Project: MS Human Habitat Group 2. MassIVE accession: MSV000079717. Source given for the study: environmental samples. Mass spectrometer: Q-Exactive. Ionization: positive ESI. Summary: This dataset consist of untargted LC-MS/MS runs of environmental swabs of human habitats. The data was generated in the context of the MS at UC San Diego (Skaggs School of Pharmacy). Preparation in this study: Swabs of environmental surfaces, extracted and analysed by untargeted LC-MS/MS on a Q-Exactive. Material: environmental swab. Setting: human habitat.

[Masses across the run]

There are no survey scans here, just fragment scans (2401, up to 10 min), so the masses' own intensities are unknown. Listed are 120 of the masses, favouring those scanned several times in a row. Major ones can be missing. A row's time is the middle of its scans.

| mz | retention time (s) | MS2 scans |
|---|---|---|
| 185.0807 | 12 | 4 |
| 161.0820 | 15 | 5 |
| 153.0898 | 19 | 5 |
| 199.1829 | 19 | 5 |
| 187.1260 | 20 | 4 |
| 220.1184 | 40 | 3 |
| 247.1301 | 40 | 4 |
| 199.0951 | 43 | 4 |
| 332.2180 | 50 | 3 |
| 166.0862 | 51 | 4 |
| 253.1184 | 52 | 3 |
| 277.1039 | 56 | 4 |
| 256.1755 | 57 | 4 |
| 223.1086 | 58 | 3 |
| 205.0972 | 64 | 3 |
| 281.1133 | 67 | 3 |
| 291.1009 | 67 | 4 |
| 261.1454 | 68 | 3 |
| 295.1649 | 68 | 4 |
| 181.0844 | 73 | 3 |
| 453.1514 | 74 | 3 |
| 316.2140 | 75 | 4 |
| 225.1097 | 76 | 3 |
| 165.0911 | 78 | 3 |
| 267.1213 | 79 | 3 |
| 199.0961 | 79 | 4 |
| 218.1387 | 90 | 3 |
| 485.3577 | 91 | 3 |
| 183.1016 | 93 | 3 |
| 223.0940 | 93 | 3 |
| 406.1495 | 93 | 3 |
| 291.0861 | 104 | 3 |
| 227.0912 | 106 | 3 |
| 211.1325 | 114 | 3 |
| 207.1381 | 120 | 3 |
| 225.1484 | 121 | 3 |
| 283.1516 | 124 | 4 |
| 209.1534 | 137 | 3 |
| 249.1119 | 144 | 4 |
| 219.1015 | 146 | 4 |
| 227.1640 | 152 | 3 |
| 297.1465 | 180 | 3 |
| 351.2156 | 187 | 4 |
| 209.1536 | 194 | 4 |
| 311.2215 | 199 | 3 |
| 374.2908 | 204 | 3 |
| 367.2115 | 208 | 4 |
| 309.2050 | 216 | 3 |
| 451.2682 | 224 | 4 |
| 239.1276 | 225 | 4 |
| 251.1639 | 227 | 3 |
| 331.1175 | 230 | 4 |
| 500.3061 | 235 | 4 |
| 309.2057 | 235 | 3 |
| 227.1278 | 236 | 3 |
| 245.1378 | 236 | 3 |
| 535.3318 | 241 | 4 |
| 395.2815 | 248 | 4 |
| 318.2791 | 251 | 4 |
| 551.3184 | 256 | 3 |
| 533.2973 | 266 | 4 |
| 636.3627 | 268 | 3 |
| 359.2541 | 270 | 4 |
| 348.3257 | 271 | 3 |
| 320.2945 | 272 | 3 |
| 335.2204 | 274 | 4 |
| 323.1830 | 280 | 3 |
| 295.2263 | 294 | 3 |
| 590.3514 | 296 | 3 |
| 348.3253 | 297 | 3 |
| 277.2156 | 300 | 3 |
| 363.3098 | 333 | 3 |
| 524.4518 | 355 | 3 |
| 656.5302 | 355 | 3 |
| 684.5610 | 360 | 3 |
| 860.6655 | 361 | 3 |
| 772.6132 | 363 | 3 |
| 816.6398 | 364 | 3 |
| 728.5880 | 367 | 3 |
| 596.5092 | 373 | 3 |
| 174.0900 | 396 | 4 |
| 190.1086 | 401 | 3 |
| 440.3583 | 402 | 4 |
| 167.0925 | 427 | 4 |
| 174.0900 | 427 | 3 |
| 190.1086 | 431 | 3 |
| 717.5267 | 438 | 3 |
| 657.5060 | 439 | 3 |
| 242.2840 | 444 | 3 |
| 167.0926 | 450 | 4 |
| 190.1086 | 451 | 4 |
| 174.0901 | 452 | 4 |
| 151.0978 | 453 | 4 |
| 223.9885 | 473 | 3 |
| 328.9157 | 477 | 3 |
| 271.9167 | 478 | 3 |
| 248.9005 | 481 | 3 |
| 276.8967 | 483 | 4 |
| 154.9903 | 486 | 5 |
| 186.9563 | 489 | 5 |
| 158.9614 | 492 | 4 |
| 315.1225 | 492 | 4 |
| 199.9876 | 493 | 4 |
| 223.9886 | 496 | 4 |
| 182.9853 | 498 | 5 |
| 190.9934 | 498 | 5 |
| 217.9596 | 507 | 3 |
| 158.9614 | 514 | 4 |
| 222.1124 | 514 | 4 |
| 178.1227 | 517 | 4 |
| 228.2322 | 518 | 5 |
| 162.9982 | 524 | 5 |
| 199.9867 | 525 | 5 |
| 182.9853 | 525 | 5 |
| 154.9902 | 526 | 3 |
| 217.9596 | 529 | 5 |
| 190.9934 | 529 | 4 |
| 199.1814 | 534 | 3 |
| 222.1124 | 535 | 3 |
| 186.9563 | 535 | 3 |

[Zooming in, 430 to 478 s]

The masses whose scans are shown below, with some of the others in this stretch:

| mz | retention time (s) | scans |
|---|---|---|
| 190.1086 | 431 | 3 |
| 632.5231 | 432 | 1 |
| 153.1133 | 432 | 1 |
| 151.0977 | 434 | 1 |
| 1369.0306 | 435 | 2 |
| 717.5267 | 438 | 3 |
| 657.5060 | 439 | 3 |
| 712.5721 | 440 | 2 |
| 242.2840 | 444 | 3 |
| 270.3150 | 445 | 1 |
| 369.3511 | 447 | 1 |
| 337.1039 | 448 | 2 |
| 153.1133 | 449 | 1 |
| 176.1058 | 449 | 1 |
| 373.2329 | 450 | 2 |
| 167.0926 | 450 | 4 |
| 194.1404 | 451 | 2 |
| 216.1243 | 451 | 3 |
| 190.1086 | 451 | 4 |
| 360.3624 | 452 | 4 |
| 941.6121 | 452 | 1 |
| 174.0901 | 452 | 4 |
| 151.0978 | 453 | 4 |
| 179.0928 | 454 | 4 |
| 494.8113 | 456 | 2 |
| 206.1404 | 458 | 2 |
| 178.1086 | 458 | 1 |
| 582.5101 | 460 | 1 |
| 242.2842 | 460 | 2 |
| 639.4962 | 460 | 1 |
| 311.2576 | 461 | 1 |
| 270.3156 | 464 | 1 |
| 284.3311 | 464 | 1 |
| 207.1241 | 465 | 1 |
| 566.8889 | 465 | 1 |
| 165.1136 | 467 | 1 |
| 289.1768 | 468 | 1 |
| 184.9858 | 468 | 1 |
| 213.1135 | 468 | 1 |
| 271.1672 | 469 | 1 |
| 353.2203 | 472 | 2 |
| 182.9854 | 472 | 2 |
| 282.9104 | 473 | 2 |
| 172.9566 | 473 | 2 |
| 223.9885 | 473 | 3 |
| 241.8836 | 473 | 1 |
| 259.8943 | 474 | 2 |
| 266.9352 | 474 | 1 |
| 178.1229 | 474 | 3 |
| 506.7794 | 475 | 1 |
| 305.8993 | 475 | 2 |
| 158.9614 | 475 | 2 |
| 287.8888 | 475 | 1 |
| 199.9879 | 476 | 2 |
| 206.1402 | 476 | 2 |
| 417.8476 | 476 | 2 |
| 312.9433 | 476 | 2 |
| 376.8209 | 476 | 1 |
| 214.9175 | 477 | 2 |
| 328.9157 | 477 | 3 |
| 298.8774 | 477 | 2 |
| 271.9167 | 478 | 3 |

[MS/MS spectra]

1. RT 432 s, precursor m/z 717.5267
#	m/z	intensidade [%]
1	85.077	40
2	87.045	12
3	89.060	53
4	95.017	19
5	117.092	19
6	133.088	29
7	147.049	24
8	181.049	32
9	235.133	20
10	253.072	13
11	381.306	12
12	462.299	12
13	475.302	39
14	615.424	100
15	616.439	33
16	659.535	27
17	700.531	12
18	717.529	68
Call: Fragments with one fitting formula: 89.060 C4H9O2+, 85.077 C4H9N2+.

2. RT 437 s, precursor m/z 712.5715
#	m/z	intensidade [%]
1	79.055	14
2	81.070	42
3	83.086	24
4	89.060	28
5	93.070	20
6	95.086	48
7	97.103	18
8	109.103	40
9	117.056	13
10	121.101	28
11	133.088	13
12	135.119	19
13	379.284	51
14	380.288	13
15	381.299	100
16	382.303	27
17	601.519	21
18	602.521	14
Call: Ion formula probably C41H78NO8+.
Annotated peaks:
79.055: C6H7+
81.070: C6H9+
83.086: C6H11+
93.070: C7H9+
95.086: C7H11+
121.101: C9H13+
379.284: C23H39O4+
381.299: C23H41O4+
601.519: C39H69O4+

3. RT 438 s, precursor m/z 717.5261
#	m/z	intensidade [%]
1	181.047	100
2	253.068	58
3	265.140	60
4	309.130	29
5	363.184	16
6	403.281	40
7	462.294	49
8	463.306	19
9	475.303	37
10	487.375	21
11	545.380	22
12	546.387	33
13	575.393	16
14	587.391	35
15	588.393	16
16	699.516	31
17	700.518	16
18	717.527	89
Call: Losses from the precursor: H2O to 699.516.

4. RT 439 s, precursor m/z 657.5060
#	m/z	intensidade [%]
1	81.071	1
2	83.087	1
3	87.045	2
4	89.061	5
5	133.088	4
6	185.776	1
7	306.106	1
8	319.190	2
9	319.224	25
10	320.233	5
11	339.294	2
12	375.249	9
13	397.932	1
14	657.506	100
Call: Ion formula probably C39H70NaO6+.
Annotated peaks:
81.071: C6H9+
87.045: C4H7O2+
319.224: C18H32NaO3+
657.506: C39H70NaO6+ (precursor)

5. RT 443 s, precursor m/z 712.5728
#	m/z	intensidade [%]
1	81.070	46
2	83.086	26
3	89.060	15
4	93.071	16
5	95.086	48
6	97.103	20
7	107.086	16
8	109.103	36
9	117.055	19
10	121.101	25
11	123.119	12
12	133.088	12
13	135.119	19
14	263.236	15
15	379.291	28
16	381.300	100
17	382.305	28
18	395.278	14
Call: Ion formula probably C41H78NO8+.
Annotated peaks:
81.070: C6H9+
83.086: C6H11+
95.086: C7H11+
107.086: C8H11+
117.055: C5H9O3+
121.101: C9H13+
263.236: C18H31O+
381.300: C23H41O4+
395.278: C23H39O5+

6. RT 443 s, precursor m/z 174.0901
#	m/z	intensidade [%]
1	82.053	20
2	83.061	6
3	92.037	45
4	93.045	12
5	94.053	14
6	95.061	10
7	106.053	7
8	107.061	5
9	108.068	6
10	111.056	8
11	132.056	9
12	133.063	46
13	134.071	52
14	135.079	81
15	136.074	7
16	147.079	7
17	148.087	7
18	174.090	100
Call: Fragments with one fitting formula: 134.071 C7H8N3+, 132.056 C7H6N3+, 107.061 C6H7N2+.

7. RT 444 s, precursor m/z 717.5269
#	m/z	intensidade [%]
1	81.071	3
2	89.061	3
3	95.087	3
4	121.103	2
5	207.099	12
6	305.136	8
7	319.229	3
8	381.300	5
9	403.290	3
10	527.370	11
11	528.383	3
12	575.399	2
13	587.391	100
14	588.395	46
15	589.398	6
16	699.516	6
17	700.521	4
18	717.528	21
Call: Ion formula probably C41H74NaO8+. Confidence 0.68.
Annotated peaks:
207.099: C10H16NaO3+
305.136: C15H22NaO5+
381.300: C23H41O4+
527.370: C31H52NaO5+
587.391: C33H56NaO7+
699.516: C41H72NaO7+
717.528: C41H74NaO8+ (precursor)

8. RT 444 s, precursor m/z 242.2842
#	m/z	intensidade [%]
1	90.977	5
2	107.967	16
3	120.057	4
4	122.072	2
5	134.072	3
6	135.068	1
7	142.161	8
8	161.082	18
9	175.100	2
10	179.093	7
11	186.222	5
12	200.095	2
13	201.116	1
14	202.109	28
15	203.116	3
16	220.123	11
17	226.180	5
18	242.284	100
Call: Ion formula probably C16H36N+.

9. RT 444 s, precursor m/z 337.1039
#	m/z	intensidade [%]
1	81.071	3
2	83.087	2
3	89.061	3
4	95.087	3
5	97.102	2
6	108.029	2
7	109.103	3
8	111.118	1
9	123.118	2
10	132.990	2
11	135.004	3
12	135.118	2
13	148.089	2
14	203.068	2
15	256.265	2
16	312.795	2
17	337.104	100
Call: Ion formula probably C18H18NaO5+.

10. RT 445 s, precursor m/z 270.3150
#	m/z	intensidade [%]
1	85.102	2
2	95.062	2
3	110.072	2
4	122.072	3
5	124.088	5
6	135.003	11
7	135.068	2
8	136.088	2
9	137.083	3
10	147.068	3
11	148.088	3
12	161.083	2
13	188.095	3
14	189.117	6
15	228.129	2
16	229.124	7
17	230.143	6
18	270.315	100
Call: Composition C18H40N+; not identified further.

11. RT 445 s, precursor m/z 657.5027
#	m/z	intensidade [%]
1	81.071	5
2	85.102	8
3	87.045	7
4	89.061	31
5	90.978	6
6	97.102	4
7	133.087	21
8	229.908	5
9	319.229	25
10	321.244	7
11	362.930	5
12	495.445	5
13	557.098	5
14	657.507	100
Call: Ion formula probably C39H70NaO6+. A better scan would help confirm this.

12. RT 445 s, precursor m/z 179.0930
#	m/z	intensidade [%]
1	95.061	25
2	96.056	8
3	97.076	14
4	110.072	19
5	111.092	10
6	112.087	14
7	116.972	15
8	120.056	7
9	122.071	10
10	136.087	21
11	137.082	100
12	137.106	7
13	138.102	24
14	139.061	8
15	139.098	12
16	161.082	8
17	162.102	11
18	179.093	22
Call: C8H11N4O+; most likely C8H10N4O as [M+H]+. No structure assigned. Confidence 0.83.
Annotated peaks:
95.061: C5H7N2+
96.056: C4H6N3+
97.076: C5H9N2+
110.072: C5H8N3+
111.092: C6H11N2+
112.087: C5H10N3+
120.056: C6H6N3+
122.071: C6H8N3+
136.087: C7H10N3+
137.082: C6H9N4+
139.061: C5H7N4O+
161.082: C8H9N4+
179.093: C8H11N4O+ (precursor)

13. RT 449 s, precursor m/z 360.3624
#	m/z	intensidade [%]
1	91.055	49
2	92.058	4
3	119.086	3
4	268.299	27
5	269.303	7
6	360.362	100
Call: Likely Cetalkonium, CCCCCCCCCCCCCCCC[N+](C)(C)Cc1ccccc1 or a close isomer (C25H46N, [M]+). Confidence 0.80.
Annotated peaks:
91.055: C7H7+
119.086: C9H11+
268.299: C18H38N+
360.362: C25H46N+ (precursor)

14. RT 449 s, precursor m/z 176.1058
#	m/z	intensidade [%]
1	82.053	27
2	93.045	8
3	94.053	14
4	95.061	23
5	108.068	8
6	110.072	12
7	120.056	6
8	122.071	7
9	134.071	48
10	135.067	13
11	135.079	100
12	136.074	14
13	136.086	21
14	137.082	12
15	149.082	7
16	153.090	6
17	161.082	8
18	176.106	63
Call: Ion formula probably C11H14NO+. A better scan would help confirm this.

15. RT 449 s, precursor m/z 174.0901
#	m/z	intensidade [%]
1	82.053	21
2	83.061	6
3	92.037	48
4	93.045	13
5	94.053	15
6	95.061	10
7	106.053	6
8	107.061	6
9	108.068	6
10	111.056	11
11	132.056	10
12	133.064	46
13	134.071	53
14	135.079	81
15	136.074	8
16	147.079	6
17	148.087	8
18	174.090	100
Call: Fragments with one fitting formula: 134.071 C7H8N3+, 132.056 C7H6N3+, 107.061 C6H7N2+.

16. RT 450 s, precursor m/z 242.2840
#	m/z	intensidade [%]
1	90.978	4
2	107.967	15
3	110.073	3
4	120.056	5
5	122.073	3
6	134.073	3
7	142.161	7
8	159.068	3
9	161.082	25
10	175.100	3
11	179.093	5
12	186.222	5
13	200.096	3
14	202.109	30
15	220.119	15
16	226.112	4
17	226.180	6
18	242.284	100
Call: Ion formula probably C16H36N+.

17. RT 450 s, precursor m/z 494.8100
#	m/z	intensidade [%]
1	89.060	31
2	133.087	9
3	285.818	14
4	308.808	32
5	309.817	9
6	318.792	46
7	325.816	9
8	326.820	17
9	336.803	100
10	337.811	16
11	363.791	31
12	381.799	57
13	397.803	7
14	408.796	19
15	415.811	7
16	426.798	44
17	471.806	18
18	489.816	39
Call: Likely inorganic or metal-containing ion. Confidence 0.80.

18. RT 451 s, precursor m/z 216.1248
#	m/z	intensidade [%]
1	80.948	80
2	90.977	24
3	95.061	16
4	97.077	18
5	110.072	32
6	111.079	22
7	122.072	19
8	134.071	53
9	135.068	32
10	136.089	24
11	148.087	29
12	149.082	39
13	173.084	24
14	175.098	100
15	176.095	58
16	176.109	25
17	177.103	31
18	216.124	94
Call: Ion formula probably C11H14N5+. This spectrum alone may not be enough to confirm it.

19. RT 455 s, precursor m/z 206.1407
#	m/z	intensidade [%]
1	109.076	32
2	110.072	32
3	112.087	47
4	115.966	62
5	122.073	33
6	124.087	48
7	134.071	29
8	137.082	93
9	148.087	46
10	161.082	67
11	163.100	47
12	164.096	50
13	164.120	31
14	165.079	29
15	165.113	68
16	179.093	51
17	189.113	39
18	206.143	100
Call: Losses from the precursor: NH3 to 189.113, C2H7N to 161.082. Tentative formulas, best first: C10H16N5+ 0.61. If C10H16N5+: fragment formulas: 189.113 C10H13N4+, 165.113 C8H13N4+, 161.082 C8H9N4+, 148.087 C8H10N3+, 137.082 C6H9N4+, 134.071 C7H8N3+, 124.087 C6H10N3+, 112.087 C5H10N3+, 110.072 C5H8N3+, 109.076 C6H9N2+.

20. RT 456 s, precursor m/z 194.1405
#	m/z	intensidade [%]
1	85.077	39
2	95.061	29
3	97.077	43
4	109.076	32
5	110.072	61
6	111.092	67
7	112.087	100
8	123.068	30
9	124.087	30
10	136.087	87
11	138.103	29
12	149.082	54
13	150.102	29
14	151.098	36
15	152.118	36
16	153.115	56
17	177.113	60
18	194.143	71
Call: Losses from the precursor: NH3 to 177.113, C2H7N to 149.082. Tentative formulas, best first: C9H16N5+ 0.73. If C9H16N5+: assigned ions: 152.118 C8H14N3+, 151.098 C7H11N4+, 150.102 C8H12N3+, 149.082 C7H9N4+, 138.103 C7H12N3+, 136.087 C7H10N3+, 124.087 C6H10N3+, 112.087 C5H10N3+, 111.092 C6H11N2+, 110.072 C5H8N3+, 109.076 C6H9N2+, 97.077 C5H9N2+, 95.061 C5H7N2+, 85.077 C4H9N2+.

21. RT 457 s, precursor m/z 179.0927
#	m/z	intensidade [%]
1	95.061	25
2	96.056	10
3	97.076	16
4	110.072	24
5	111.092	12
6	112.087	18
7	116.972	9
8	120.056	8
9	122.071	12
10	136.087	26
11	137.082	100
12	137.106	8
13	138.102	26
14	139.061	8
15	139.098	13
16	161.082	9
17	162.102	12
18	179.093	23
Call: C8H11N4O+; most likely C8H10N4O as [M+H]+. No structure assigned. Confidence 0.83.
Annotated peaks:
95.061: C5H7N2+
96.056: C4H6N3+
97.076: C5H9N2+
110.072: C5H8N3+
111.092: C6H11N2+
112.087: C5H10N3+
120.056: C6H6N3+
122.071: C6H8N3+
136.087: C7H10N3+
137.082: C6H9N4+
139.061: C5H7N4O+
161.082: C8H9N4+
179.093: C8H11N4O+ (precursor)

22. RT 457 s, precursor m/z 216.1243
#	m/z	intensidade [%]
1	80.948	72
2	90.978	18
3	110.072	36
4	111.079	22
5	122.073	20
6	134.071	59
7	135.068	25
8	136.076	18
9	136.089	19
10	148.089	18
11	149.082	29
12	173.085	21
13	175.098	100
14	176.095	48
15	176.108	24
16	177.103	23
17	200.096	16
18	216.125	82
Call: Ion formula probably C11H14N5+. This spectrum alone may not be enough to confirm it.

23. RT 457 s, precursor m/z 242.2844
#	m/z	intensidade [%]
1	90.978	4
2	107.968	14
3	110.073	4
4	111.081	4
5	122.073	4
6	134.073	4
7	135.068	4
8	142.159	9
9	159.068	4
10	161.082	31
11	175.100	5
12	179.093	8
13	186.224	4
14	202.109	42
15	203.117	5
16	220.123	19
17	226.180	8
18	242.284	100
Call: Ion formula probably C16H36N+. Some main peaks are unassigned, so the spectrum may be mixed.

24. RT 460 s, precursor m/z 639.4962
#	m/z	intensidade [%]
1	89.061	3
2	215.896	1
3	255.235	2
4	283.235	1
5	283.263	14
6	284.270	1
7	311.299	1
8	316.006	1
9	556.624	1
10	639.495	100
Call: Likely 2-[2-[2-(2-dodecoxyethoxy)ethoxy]ethoxy]ethyl hexadecanoate, CCCCCCCCCCCCCCCC(=O)OCCOCCOCCOCCOCCCCCCCCCCCC or a close isomer (C36H72O6, [M+K]+). Confidence 0.71.
Annotated peaks:
283.263: C18H35O2+
639.495: C36H72KO6+ (precursor)

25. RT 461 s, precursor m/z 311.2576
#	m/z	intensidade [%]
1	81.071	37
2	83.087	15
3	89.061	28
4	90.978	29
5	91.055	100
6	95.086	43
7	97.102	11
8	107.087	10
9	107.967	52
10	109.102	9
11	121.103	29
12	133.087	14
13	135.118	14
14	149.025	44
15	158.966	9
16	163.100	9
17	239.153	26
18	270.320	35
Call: Fragments with one fitting formula: 95.086 C7H11+, 91.055 C7H7+.

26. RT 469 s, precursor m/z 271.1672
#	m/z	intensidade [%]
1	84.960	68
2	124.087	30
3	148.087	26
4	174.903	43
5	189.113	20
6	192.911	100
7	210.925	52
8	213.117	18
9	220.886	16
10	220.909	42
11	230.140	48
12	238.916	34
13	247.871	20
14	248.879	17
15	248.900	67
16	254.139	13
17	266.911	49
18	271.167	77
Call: Likely inorganic or metal-containing ion. Confidence 0.80.

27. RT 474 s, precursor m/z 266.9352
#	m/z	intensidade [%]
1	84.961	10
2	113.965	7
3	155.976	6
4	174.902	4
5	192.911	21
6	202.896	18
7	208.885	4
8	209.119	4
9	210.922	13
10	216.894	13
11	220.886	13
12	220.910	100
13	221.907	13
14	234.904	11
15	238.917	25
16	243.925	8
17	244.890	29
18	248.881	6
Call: Likely inorganic or metal-containing ion. Confidence 0.65.

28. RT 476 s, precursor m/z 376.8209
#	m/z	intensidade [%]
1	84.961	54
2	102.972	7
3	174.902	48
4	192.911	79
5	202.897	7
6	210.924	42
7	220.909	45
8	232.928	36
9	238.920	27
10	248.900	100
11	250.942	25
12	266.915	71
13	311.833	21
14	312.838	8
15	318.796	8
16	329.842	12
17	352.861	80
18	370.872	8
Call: Likely inorganic or metal-containing ion. Confidence 0.80.

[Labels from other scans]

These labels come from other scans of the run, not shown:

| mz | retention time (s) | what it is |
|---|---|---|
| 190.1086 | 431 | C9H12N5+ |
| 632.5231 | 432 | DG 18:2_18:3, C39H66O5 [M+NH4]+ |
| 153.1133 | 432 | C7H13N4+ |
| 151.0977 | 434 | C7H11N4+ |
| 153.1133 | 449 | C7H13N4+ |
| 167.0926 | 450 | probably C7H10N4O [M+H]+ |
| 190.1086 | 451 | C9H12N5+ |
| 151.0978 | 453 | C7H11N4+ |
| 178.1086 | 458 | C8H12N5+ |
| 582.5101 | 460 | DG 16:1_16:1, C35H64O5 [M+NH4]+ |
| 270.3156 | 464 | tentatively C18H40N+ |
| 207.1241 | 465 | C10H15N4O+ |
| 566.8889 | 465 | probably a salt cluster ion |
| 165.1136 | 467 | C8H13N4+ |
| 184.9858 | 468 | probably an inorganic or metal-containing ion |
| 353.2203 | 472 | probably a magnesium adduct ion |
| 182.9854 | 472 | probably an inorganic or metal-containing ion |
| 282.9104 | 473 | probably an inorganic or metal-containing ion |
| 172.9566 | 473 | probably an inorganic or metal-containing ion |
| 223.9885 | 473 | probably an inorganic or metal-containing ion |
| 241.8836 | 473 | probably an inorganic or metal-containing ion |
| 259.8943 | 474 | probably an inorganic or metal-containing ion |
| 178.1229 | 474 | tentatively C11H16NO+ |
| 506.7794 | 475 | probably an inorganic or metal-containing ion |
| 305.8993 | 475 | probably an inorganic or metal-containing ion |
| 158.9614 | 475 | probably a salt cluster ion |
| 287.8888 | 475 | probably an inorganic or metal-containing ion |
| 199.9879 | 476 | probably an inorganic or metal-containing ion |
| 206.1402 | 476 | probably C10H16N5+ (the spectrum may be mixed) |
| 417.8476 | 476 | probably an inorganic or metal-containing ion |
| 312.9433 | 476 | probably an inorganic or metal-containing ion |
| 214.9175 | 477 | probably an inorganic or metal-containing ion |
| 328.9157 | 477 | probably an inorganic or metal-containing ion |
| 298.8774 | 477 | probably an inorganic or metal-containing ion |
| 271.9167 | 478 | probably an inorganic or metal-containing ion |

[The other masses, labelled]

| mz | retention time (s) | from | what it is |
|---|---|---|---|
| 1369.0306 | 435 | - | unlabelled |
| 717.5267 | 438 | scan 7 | tentatively C41H74NaO8+ |
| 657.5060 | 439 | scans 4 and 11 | tentatively C39H70NaO6+ |
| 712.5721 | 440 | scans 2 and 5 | tentatively C41H78NO8+ |
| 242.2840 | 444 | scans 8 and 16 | tentatively C16H36N+ |
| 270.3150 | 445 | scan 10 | probably C18H40N+ |
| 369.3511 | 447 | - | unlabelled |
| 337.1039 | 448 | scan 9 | tentatively C18H18NaO5+ |
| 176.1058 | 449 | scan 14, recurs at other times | tentatively C11H14NO+ (perhaps background, or a peak's tail) |
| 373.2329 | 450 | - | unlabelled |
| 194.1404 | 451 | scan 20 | unlabelled |
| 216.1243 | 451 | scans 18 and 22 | tentatively C11H14N5+ |
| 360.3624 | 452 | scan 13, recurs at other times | likely Cetalkonium or an isomer, C25H46N [M]+, usually a lab contaminant (perhaps background, or a peak's tail) |
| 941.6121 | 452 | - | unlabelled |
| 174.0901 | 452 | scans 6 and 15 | unlabelled |
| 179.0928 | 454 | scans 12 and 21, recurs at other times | probably C8H10N4O [M+H]+ (perhaps background, or a peak's tail) |
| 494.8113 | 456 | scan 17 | probably an inorganic or metal-containing ion |
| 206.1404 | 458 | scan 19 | unlabelled |
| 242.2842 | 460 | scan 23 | tentatively C16H36N+ (the spectrum may be mixed) |
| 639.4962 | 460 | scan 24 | likely 2-[2-[2-(2-dodecoxyethoxy)ethoxy]ethoxy]ethyl hexadecanoate or an isomer, C36H72O6 [M+K]+, usually a lab contaminant |
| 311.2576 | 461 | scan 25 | unlabelled |
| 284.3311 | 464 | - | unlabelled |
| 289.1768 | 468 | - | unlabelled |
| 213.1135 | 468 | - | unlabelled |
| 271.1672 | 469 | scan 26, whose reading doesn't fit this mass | unlabelled |
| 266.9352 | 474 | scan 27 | probably an inorganic or metal-containing ion |
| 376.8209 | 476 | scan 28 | probably an inorganic or metal-containing ion |